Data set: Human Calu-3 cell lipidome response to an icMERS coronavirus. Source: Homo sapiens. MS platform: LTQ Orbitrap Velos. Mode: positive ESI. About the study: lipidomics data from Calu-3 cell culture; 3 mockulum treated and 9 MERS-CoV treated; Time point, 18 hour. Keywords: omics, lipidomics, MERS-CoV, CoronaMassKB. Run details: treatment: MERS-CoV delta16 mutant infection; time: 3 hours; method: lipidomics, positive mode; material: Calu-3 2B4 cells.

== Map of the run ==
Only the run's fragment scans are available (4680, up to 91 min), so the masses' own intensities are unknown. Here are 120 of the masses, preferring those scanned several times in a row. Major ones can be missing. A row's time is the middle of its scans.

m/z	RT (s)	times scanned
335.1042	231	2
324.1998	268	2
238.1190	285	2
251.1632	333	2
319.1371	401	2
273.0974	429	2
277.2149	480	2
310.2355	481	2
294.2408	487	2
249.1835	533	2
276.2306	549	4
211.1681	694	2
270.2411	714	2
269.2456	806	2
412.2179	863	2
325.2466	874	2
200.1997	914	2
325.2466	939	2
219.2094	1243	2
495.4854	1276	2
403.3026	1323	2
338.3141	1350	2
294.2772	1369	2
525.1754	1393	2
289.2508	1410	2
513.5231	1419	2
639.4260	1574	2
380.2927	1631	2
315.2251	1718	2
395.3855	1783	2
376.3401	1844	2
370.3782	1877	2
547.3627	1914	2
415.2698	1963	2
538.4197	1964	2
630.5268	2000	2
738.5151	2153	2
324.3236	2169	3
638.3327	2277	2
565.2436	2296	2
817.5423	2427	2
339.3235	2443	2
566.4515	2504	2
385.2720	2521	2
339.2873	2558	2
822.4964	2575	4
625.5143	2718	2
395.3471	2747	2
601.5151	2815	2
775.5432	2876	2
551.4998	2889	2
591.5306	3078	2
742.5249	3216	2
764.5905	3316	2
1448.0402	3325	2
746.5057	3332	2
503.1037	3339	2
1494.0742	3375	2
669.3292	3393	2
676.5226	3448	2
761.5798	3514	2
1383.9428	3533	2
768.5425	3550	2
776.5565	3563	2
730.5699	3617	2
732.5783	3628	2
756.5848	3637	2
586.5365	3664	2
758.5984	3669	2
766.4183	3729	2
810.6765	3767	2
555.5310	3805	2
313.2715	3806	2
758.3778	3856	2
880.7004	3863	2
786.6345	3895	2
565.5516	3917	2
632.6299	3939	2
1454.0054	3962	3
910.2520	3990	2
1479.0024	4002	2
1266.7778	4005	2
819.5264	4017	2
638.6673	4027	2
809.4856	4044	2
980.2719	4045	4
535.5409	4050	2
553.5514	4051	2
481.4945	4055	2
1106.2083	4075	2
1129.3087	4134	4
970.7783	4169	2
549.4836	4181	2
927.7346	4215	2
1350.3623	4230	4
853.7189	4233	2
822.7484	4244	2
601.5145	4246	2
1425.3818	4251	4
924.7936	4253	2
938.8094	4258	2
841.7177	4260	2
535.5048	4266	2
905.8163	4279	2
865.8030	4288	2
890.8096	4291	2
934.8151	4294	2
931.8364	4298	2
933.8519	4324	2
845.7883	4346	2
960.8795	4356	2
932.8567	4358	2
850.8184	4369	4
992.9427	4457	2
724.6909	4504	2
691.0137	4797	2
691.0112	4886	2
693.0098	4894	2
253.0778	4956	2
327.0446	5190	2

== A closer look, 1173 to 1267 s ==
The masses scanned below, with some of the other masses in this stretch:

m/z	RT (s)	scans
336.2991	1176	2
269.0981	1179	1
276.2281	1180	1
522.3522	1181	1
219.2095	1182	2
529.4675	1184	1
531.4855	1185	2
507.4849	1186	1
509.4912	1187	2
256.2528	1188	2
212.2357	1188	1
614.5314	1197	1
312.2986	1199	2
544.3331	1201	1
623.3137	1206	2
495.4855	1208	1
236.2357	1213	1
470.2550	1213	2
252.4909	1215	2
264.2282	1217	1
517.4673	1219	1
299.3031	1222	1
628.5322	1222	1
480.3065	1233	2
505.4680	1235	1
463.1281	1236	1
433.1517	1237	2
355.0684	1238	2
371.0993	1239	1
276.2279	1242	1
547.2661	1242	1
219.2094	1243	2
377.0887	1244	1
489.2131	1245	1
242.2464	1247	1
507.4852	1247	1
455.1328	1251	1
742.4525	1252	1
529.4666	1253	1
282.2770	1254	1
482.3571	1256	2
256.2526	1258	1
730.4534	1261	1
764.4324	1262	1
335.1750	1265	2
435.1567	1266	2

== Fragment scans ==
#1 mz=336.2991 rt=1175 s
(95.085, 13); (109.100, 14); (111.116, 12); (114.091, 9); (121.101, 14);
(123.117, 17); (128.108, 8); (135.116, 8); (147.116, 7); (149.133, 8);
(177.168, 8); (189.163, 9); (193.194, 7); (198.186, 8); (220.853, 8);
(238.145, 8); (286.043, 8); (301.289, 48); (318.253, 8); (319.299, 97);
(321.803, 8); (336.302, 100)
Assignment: By mass alone: 147.116 C11H15+, 135.116 C10H15+, 123.117 C9H15+, 121.101 C9H13+, 114.091 C6H12NO+, 111.116 C8H15+, 109.100 C8H13+, 95.085 C7H11+.

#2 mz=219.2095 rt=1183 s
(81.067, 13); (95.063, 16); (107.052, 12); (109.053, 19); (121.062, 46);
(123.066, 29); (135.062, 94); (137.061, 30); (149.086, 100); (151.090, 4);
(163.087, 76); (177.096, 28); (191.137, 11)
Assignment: Ion formula C16H27+; adduct and structure open. A better scan would help confirm this. Some main peaks are unassigned, so the spectrum may be mixed.

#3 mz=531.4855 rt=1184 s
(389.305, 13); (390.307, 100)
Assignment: Tentative composition C34H63N2O2+. A better scan would help confirm this. Some main peaks are unassigned, so the spectrum may be mixed.

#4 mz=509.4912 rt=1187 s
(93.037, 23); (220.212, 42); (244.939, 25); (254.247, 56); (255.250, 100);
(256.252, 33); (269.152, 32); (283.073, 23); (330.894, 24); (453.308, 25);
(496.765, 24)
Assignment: Tentative composition C32H63N2O2+. The selected precursor is its M+2 isotope peak.

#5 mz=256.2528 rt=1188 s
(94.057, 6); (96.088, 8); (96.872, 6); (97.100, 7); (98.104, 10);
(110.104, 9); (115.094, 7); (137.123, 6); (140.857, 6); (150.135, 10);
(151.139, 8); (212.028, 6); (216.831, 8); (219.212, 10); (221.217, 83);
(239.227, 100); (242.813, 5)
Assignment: Losses from the precursor: NH3 to 239.227, H2O + NH3 to 221.217.

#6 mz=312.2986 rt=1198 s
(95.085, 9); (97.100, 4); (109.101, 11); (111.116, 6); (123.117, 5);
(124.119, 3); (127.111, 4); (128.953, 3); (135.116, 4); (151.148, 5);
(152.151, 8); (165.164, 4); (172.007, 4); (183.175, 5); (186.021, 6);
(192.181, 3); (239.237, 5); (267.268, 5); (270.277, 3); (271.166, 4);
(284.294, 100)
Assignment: By mass alone: 111.116 C8H15+, 109.101 C8H13+, 95.085 C7H11+. Formula candidates: C18H38N3O+, score 0.48.

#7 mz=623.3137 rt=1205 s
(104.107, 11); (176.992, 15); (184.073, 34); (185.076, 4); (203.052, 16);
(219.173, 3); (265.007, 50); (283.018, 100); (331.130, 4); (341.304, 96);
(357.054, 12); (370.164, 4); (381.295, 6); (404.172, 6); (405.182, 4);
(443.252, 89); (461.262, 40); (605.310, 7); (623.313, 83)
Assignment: Losses from the precursor: C6H12O6 to 443.252. By mass alone: 104.107 C5H14NO+.

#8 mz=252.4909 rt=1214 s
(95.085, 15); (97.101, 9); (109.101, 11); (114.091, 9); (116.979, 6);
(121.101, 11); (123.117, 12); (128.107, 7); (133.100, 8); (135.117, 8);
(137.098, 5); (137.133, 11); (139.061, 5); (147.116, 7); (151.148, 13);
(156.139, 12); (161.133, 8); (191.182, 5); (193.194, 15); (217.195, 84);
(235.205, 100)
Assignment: Unknown.

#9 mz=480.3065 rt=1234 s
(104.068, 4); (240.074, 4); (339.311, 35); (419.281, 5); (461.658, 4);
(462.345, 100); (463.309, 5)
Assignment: Ion formula C23H47NO7P+; adduct and structure open. A better scan would help confirm this. Some main peaks are unassigned, so the spectrum may be mixed.

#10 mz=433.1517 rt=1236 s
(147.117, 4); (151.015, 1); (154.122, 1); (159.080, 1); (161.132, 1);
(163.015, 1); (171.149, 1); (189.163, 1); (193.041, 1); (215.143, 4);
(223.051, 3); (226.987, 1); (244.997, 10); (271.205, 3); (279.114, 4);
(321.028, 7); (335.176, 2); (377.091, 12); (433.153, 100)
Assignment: Losses from the precursor: C4H8 to 377.091, H3PO4 to 335.176. By mass alone: 171.149 C9H19N2O+, 154.122 C9H16NO+, 147.117 C11H15+. Formula candidates: C24H27NaO4P+, score 0.08.

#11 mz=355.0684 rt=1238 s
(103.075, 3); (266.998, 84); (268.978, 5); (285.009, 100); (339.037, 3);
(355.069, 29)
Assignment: Reads as siloxane background ion. Estimated probability 0.95.

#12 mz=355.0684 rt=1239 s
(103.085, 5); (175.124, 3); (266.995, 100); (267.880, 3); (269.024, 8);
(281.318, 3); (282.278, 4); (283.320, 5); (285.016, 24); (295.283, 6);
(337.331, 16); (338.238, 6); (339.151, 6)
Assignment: Reads as siloxane background ion. A better scan would help confirm this. Estimated probability 0.93.

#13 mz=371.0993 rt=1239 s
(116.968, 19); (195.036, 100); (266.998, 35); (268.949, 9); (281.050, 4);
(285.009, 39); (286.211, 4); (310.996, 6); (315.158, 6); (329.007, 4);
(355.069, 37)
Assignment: Reads as siloxane background ion. Estimated probability 0.95.

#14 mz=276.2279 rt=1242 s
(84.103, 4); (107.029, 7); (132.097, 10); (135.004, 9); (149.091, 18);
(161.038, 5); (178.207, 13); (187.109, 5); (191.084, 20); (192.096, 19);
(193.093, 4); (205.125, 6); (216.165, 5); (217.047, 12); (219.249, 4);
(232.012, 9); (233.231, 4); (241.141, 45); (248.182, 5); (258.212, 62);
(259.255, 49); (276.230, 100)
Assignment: Ion formula C16H31NNaO+; adduct and structure open. This ion alone may not settle the call. Some main peaks are unassigned, so the spectrum may be mixed.

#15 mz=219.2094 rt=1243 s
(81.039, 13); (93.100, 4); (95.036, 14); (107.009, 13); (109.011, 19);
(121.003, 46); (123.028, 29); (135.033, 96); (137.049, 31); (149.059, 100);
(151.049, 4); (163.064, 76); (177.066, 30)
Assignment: Ion formula C16H27+; adduct and structure open. A better scan would help confirm this. Some main peaks are unassigned, so the spectrum may be mixed.

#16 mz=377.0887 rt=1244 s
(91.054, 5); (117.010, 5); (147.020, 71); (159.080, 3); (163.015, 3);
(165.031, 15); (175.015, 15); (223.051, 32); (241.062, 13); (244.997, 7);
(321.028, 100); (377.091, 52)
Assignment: Reads as metal adduct ion. Estimated probability 0.66.

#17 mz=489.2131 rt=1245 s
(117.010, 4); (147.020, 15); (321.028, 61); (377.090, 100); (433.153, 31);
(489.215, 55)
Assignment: Losses from the precursor: C4H8 to 433.153. Formula candidates: C23H39O7P2+, score 0.37; C28H35NaO4P+, score 0.09.

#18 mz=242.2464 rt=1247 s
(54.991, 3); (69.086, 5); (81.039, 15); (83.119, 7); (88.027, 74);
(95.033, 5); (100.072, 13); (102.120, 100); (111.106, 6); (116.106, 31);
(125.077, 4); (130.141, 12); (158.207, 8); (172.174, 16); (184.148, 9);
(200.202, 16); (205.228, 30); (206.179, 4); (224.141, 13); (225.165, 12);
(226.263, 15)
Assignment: Tentative composition C15H32NO+. A better scan would help confirm this. Some main peaks are unassigned, so the spectrum may be mixed.

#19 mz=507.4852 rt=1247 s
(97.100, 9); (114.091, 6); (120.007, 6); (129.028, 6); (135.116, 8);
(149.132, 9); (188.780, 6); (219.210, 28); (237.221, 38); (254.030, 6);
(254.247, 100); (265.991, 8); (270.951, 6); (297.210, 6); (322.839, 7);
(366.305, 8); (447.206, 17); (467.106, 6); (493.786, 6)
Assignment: Ion formula C32H63N2O2+; adduct and structure open. A better scan would help confirm this. Estimated probability 0.94.
Annotated peaks:
- 254.247 C16H32NO+
- 237.221 C16H29O+
- 219.210 C16H27+
- 149.132 C11H17+
- 135.116 C10H15+
- 114.091 C6H12NO+
- 97.100 C7H13+

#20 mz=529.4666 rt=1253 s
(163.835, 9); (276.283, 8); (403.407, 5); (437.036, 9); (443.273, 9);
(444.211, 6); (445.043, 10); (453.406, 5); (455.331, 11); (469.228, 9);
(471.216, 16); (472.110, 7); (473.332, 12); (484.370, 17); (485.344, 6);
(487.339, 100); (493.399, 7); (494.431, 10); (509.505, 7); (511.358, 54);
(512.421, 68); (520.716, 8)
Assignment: Ion formula C32H62N2NaO2+; adduct and structure open. This ion alone may not settle the call. Some main peaks are unassigned, so the spectrum may be mixed.

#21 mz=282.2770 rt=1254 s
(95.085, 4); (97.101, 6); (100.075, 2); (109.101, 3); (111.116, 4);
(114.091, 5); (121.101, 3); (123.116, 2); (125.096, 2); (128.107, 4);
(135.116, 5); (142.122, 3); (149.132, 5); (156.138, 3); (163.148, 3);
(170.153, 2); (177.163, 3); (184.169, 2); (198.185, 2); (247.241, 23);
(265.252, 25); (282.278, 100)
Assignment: Tentatively the lipid FA 18:1 amide (C18H35NO, [M+H]+). Estimated probability 0.55.
Annotated peaks:
- 282.278 C18H36NO+ (precursor)
- 265.252 C18H33O+
- 247.241 C18H31+
- 198.185 C12H24NO+
- 184.169 C11H22NO+
- 170.153 C10H20NO+
- 156.138 C9H18NO+
- 149.132 C11H17+
- 142.122 C8H16NO+
- 135.116 C10H15+
- 128.107 C7H14NO+
- 125.096 C8H13O+
- 123.116 C9H15+
- 121.101 C9H13+
- 114.091 C6H12NO+
- 111.116 C8H15+
- 109.101 C8H13+
- 100.075 C5H10NO+
- 97.101 C7H13+
- 95.085 C7H11+

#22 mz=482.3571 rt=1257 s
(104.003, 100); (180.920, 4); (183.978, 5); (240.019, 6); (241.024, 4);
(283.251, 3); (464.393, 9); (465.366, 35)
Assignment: Ion formula C24H53NO6P+; adduct and structure open. Estimated probability 0.97. Likely class: Glycerophospholipids. A better scan would help confirm this.

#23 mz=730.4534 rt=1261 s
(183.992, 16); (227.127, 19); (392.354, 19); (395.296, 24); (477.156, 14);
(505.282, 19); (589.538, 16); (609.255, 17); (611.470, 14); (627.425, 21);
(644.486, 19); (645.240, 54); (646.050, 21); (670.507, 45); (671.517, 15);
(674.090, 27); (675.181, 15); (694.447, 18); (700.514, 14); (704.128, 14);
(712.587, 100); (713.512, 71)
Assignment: Tentative composition C40H70Cl2NO6+. This ion alone may not settle the call. Some main peaks are unassigned, so the spectrum may be mixed.

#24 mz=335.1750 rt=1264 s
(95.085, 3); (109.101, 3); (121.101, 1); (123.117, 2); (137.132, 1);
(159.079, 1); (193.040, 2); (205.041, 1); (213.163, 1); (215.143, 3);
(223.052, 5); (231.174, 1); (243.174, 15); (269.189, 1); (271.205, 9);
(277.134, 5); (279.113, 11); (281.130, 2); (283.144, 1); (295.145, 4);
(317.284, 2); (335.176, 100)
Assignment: Losses from the precursor: C4H8 to 279.113. By mass alone: 137.132 C10H17+, 123.117 C9H15+, 121.101 C9H13+, 109.101 C8H13+, 95.085 C7H11+. Formula candidates: C20H28ClO2+, score 0.30.

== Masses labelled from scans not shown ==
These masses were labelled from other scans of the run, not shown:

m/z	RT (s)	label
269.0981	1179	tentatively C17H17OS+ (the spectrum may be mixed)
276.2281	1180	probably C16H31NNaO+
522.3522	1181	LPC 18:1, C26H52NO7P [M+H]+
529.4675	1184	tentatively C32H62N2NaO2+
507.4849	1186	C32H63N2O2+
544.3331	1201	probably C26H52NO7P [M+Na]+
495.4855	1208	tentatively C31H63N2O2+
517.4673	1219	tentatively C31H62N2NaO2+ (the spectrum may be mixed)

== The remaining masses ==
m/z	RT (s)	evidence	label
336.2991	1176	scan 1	unlabelled
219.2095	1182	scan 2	probably C16H27+ (the spectrum may be mixed)
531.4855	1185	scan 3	tentatively C34H63N2O2+ (the spectrum may be mixed)
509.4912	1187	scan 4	perhaps an isotope peak of C32H63N2O2+
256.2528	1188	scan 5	unlabelled
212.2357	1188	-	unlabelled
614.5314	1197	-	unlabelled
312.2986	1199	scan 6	unlabelled
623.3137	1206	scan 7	unlabelled
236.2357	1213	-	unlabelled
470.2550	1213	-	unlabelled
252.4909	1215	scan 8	unlabelled
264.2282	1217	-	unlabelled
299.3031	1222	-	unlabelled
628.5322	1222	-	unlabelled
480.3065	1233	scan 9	probably C23H47NO7P+ (the spectrum may be mixed)
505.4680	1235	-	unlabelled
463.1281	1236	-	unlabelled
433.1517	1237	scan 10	unlabelled
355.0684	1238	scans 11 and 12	probably a siloxane background ion
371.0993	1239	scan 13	probably a siloxane background ion
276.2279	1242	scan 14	probably C16H31NNaO+ (the spectrum may be mixed)
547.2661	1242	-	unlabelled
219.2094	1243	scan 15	probably C16H27+ (the spectrum may be mixed)
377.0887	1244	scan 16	probably a metal adduct ion
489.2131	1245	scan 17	unlabelled
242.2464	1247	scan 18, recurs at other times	tentatively C15H32NO+ (the spectrum may be mixed) (perhaps background, or a peak's tail)
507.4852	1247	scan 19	probably C32H63N2O2+
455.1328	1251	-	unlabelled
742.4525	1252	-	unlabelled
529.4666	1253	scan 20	probably C32H62N2NaO2+ (the spectrum may be mixed)
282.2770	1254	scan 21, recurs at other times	tentatively FA 18:1 amide, C18H35NO [M+H]+, usually a lab contaminant (perhaps background, or a peak's tail)
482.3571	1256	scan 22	probably C24H53NO6P+
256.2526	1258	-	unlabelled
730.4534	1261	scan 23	tentatively C40H70Cl2NO6+ (the spectrum may be mixed)
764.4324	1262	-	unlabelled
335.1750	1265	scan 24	unlabelled
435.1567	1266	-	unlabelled